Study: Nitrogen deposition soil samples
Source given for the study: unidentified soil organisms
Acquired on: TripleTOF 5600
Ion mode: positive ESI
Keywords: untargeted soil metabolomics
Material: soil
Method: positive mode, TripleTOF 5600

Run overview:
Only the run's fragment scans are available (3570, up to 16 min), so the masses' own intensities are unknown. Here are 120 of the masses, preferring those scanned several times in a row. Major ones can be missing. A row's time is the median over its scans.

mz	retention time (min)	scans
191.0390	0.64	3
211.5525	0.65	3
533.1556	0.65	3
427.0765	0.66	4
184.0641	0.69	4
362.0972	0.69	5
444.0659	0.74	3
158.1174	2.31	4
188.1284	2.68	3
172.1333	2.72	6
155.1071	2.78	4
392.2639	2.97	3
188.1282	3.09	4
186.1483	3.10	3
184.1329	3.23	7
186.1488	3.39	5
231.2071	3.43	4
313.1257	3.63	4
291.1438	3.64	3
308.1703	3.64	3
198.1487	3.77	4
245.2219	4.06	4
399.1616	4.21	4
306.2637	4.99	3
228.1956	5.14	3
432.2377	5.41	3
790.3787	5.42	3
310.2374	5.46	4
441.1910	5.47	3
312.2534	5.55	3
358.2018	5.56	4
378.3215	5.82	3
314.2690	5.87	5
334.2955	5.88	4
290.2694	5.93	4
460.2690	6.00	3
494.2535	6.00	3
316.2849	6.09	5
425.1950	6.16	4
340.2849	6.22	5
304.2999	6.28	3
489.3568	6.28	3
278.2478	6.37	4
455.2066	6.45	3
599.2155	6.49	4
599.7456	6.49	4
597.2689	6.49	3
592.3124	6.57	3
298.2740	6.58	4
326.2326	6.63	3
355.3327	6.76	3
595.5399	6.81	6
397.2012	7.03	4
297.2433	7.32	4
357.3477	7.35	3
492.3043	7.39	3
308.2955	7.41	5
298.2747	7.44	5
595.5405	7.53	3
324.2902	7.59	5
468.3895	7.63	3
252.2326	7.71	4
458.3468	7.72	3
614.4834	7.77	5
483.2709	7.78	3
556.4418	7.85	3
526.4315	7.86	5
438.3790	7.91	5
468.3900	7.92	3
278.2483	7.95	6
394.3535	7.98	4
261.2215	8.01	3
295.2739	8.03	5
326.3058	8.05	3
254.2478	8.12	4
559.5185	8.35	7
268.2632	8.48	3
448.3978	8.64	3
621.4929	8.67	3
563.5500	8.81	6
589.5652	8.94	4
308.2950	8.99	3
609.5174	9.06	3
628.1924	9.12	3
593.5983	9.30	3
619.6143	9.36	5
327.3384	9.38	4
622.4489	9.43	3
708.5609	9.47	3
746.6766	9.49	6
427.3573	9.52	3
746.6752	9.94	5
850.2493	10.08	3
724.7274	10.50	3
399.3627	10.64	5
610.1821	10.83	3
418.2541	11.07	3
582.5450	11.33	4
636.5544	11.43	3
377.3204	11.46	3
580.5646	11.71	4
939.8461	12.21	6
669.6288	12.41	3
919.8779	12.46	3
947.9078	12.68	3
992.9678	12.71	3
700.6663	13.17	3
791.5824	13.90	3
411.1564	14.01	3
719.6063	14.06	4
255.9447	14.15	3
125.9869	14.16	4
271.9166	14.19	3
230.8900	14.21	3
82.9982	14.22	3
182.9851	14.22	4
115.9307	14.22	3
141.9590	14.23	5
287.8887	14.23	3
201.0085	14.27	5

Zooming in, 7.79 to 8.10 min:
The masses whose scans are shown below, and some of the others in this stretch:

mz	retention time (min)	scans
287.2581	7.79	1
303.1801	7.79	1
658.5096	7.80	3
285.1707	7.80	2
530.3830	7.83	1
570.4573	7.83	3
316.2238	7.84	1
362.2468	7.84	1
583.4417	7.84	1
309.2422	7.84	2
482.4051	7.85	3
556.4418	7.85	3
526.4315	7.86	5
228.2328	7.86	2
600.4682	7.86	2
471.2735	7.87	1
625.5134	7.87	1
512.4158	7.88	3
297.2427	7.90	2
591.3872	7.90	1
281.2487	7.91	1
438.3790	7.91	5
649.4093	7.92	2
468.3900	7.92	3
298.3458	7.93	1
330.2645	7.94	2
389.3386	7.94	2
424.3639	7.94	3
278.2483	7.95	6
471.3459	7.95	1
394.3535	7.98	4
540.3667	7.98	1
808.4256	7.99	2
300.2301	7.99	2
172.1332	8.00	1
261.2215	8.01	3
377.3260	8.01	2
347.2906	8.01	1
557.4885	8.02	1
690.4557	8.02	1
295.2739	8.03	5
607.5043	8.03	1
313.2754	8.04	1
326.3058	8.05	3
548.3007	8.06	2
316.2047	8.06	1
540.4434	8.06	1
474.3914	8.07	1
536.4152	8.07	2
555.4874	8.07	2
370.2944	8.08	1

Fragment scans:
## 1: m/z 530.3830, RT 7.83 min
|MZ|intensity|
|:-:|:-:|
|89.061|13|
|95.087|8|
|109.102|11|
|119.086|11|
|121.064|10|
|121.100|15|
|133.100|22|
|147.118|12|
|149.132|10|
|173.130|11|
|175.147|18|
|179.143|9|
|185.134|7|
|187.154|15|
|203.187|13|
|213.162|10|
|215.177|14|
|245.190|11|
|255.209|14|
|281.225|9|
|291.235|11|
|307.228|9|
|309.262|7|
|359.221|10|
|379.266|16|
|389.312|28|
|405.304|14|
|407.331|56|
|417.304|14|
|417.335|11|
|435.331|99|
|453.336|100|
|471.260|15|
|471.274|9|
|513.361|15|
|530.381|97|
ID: Best ion formula, uncertain: C32H52NO5+. Confidence 0.83.
Assigned peaks:
  m/z 109.102 C8H13+
  m/z 119.086 C9H11+
  m/z 121.064 C8H9O+
  m/z 121.100 C9H13+
  m/z 133.100 C10H13+
  m/z 147.118 C11H15+
  m/z 149.132 C11H17+
  m/z 175.147 C13H19+
  m/z 179.143 C12H19O+
  m/z 185.134 C14H17+
  m/z 245.190 C17H25O+
  m/z 281.225 C21H29+
  m/z 307.228 C19H31O3+
  m/z 359.221 C22H31O4+
  m/z 407.331 C29H43O+
  m/z 417.335 C27H45O3+
  m/z 453.336 C30H45O3+ (loss of C2H7NO2)
  m/z 513.361 C32H49O5+ (loss of NH3)
  m/z 530.381 C32H52NO5+ (precursor)

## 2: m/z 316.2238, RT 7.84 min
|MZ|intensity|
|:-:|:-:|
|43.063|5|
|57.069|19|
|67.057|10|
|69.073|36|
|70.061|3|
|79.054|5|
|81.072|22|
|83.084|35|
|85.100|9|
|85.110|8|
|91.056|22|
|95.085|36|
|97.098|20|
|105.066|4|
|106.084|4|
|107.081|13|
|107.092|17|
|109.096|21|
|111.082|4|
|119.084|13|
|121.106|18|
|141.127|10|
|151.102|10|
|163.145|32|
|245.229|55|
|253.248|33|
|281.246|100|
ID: Ion formula C18H31NNaO2+; adduct and structure open. Another ion of the same compound would help confirm this. Much of the strong signal is not assigned to this ion.

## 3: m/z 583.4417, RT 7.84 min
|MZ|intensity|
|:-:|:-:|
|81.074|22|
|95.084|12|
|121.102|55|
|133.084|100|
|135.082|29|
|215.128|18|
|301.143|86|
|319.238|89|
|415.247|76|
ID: Best ion formula, uncertain: C30H63O10+. Another ion of the same compound would help confirm this.

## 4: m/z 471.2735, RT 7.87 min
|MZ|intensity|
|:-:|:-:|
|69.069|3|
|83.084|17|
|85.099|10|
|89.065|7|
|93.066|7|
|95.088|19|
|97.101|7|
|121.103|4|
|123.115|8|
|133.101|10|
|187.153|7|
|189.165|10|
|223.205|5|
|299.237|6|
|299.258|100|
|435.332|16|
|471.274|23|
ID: Likely the lipid LPG 15:0 (C21H43O9P, [M+H]+). A better scan would help confirm this. Confidence 0.74.
Assigned peaks:
  m/z 97.101 C7H13+
  m/z 133.101 C10H13+
  m/z 189.165 C14H21+
  m/z 223.205 C15H27O+
  m/z 299.258 C18H35O3+
  m/z 471.274 C21H44O9P+ (precursor)

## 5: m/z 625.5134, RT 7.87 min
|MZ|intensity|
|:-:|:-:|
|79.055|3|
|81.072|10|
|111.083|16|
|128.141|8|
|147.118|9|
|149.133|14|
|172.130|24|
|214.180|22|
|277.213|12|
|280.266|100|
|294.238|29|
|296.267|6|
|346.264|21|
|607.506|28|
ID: Neutral losses: H2O to 607.506. By mass alone: 149.133 C11H17+, 147.118 C11H15+.

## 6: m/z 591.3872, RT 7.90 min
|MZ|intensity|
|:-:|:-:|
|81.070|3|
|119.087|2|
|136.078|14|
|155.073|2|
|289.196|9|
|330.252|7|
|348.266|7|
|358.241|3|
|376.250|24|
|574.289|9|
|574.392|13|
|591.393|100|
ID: Ion formula C29H60KO9+; adduct and structure open. Another ion of the same compound would help confirm this.

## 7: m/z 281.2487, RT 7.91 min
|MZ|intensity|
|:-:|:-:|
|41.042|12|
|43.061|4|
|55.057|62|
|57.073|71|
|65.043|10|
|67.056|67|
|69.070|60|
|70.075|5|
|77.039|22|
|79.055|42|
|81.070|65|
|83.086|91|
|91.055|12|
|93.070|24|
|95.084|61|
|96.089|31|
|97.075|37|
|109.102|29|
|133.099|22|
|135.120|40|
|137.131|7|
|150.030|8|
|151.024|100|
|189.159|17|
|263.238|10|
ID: Ion formula C18H33O2+; adduct and structure open. Possibly formed in the source. Much of the strong signal is not assigned to this ion.

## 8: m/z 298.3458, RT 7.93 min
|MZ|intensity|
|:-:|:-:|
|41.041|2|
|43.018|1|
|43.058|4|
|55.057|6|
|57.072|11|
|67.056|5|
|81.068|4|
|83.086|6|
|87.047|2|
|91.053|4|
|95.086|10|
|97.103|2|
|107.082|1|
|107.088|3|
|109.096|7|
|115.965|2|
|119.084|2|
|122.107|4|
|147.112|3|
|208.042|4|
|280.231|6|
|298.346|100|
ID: By mass alone: 97.103 C7H13+, 95.086 C7H11+, 83.086 C6H11+, 67.056 C5H7+, 43.018 C2H3O+.

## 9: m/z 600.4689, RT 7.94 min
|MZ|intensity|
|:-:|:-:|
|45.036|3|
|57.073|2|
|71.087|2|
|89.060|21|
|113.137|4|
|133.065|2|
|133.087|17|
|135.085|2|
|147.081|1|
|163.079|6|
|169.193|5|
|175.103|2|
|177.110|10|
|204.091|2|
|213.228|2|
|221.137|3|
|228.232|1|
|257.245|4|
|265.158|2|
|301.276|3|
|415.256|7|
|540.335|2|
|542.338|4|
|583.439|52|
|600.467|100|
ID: Likely Polidocanol, CCCCCCCCCCCCOCCOCCOCCOCCOCCOCCOCCOCCOCCO or a close isomer (C30H62O10, [M+NH4]+). Confidence 0.78. Class: Organooxygen compounds.
Assigned peaks:
  m/z 89.060 C4H9O2+
  m/z 133.087 C6H13O3+
  m/z 221.137 C10H21O5+
  m/z 415.256 C18H39O10+
  m/z 583.439 C30H63O10+ (loss of NH3)
  m/z 600.467 C30H66NO10+ (precursor)

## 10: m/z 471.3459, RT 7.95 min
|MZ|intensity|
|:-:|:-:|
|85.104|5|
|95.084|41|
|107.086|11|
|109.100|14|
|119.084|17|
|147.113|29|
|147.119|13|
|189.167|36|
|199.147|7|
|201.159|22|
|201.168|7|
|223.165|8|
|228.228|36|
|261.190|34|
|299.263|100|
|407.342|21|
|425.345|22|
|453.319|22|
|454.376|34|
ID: Ion formula C30H47O4+; adduct and structure open. Much of the strong signal is not assigned to this ion.

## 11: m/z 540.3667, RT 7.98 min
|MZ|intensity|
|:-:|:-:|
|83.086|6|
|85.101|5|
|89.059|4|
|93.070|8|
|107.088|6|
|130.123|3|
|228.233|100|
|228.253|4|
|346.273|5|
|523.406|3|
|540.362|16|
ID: Formula candidates: C33H50NO5+ 0.42. By mass alone: 93.070 C7H9+, 85.101 C6H13+, 83.086 C6H11+.

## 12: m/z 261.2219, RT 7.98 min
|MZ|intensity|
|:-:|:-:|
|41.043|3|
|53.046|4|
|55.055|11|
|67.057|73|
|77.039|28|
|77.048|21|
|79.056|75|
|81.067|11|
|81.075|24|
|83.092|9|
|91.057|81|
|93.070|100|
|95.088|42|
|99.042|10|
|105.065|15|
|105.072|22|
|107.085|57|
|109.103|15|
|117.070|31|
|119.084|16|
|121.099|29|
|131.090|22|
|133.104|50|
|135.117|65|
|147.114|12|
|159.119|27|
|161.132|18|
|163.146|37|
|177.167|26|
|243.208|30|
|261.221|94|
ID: Best ion formula, uncertain: C18H29O+. A better scan would help confirm this. Much of the strong signal is not assigned to this ion.

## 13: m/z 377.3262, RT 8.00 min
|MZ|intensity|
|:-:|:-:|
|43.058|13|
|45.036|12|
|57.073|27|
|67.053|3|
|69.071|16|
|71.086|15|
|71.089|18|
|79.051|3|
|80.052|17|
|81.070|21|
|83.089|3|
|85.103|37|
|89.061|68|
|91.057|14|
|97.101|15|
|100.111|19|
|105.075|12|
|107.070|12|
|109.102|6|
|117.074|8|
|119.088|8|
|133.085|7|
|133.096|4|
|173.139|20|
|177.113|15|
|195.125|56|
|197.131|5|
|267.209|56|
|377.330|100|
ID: Likely formula C21H44O5 ([M+H]+, ion C21H45O5+). Much of the strong signal is not assigned to this ion.

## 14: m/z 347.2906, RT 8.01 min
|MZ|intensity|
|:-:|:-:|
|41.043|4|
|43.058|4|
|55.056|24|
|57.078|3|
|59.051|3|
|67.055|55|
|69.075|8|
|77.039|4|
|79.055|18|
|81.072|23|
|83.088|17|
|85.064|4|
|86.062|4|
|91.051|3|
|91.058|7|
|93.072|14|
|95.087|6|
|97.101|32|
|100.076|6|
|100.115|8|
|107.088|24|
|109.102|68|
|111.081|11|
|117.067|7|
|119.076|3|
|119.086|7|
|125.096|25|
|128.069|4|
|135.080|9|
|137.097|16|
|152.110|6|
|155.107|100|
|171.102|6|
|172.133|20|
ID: Best ion formula, uncertain: C18H39N2O4+. Confidence 0.56.
Assigned peaks:
  m/z 67.055 C5H7+
  m/z 79.055 C6H7+
  m/z 95.087 C7H11+
  m/z 97.101 C7H13+
  m/z 100.076 C5H10NO+
  m/z 109.102 C8H13+
  m/z 111.081 C7H11O+
  m/z 117.067 C4H9N2O2+
  m/z 119.086 C9H11+
  m/z 125.096 C8H13O+
  m/z 135.080 C9H11O+
  m/z 137.097 C9H13O+
  m/z 155.107 C9H15O2+
  m/z 171.102 C9H15O3+
  m/z 172.133 C9H18NO2+

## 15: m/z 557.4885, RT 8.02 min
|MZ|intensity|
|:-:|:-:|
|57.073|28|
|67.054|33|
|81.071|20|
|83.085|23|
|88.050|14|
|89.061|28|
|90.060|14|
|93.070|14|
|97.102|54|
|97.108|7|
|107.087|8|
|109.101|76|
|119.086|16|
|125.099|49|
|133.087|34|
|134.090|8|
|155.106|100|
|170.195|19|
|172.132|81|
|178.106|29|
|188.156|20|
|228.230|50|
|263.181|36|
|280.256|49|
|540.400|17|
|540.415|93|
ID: Best ion formula, uncertain: C32H65N2O5+. Confidence 0.53.
Assigned peaks:
  m/z 67.054 C5H7+
  m/z 81.071 C6H9+
  m/z 83.085 C6H11+
  m/z 93.070 C7H9+
  m/z 97.102 C7H13+
  m/z 109.101 C8H13+
  m/z 119.086 C9H11+
  m/z 155.106 C9H15O2+
  m/z 178.106 C7H16NO4+
  m/z 263.181 C20H23+

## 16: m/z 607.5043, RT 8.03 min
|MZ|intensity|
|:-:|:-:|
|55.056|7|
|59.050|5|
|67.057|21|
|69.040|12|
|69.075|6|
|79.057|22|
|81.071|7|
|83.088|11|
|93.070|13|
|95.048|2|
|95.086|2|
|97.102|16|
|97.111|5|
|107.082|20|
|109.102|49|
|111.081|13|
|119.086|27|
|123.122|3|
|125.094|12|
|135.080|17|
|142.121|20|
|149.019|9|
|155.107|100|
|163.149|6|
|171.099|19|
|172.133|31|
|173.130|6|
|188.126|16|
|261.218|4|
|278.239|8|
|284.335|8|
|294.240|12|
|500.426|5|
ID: By mass alone: 163.149 C12H19+, 119.086 C9H11+, 109.102 C8H13+, 97.102 C7H13+, 81.071 C6H9+, 59.050 C3H7O+.

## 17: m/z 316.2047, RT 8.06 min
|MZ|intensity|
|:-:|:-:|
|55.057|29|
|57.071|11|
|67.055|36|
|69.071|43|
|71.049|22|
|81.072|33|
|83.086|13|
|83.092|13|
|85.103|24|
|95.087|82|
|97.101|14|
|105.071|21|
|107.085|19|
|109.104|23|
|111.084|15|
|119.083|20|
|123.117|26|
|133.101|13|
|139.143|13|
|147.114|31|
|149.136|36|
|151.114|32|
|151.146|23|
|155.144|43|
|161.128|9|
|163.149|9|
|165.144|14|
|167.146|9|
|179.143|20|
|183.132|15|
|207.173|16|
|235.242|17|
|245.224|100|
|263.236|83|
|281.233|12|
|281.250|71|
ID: Best ion formula, uncertain: C18H31KNO+. Another ion of the same compound would help confirm this.

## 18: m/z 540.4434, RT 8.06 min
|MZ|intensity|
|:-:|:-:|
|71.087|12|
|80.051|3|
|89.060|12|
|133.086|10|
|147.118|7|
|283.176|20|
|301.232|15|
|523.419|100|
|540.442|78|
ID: Neutral losses: NH3 to 523.419. By mass alone: 147.118 C11H15+, 89.060 C4H9O2+, 71.087 C5H11+.

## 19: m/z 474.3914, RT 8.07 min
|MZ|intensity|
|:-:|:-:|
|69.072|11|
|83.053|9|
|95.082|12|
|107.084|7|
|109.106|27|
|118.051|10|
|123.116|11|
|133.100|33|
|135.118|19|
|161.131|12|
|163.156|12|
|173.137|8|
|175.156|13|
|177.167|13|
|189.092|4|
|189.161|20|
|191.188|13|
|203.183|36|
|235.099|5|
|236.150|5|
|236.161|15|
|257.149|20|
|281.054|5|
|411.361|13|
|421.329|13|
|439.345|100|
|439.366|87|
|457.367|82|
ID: Neutral losses: NH3 to 457.367. By mass alone: 163.156 C6H19N4O+, 135.118 C10H15+.

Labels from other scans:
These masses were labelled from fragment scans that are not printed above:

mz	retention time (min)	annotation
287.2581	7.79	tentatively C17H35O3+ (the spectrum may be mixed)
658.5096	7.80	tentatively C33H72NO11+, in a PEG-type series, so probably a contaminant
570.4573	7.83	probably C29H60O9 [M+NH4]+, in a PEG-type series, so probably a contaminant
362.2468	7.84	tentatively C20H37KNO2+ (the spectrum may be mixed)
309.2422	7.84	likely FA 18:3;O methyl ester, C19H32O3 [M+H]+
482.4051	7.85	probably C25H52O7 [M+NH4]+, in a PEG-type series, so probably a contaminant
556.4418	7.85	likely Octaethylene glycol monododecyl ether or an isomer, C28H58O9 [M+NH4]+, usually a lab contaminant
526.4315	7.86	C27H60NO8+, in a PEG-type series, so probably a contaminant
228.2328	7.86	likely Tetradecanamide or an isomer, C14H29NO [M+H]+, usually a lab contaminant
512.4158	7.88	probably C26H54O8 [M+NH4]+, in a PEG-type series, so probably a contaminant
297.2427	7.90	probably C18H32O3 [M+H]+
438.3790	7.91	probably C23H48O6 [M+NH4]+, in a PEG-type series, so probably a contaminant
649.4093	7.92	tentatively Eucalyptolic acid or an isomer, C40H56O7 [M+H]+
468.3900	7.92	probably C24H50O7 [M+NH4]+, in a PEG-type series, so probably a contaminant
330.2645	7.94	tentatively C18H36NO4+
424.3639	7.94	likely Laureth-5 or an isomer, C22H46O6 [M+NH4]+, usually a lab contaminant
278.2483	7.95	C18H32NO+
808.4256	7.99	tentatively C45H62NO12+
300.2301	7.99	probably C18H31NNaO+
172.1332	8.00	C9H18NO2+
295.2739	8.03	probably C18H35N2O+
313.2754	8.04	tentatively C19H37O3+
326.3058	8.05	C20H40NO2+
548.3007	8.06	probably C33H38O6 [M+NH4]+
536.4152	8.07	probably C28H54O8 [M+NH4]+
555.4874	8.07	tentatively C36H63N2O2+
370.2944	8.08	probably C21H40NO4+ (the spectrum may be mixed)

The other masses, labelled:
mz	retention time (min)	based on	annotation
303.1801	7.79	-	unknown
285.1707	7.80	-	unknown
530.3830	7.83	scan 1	tentatively C32H52NO5+
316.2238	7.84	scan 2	probably C18H31NNaO2+ (the spectrum may be mixed)
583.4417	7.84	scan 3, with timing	probably [M+H]+ of the molecule that gives 600.4682 (likely Polidocanol or an isomer), usually a lab contaminant
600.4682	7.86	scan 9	likely Polidocanol or an isomer, C30H62O10 [M+NH4]+, usually a lab contaminant
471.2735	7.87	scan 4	likely LPG 15:0, C21H43O9P [M+H]+
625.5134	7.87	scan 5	unknown
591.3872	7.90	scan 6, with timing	probably [M+K]+ of the molecule that gives 570.4573 (C29H60O9), in a PEG-type series, so probably a contaminant
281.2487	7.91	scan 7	probably C18H33O2+ (the spectrum may be mixed)
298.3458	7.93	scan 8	unknown
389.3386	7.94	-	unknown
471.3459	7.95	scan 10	probably C30H47O4+ (the spectrum may be mixed)
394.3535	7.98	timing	probably [M+NH4]+ of the molecule that gives 377.3260 (C21H44O5)
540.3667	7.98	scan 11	unknown
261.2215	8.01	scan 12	tentatively C18H29O+ (the spectrum may be mixed)
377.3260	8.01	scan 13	probably C21H44O5 [M+H]+ (the spectrum may be mixed)
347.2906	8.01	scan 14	tentatively C18H39N2O4+
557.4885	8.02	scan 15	tentatively C32H65N2O5+
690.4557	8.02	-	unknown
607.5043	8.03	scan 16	unknown
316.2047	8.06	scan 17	tentatively C18H31KNO+
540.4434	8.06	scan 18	unknown
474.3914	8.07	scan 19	unknown

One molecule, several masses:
- At 7.83 min, 2 masses probably come from one molecule, C29H60O9, in a PEG-type series, so probably a contaminant: 570.4573 [M+NH4]+ and 591.3872 [M+K]+.
- At 7.86 min, 2 masses probably come from one molecule, likely Polidocanol or an isomer (C30H62O10), usually a lab contaminant: 600.4682 [M+NH4]+ and 583.4417 [M+H]+.
- At 8.01 min, 2 masses probably come from one molecule, C21H44O5: 377.3260 [M+H]+ and 394.3535 [M+NH4]+.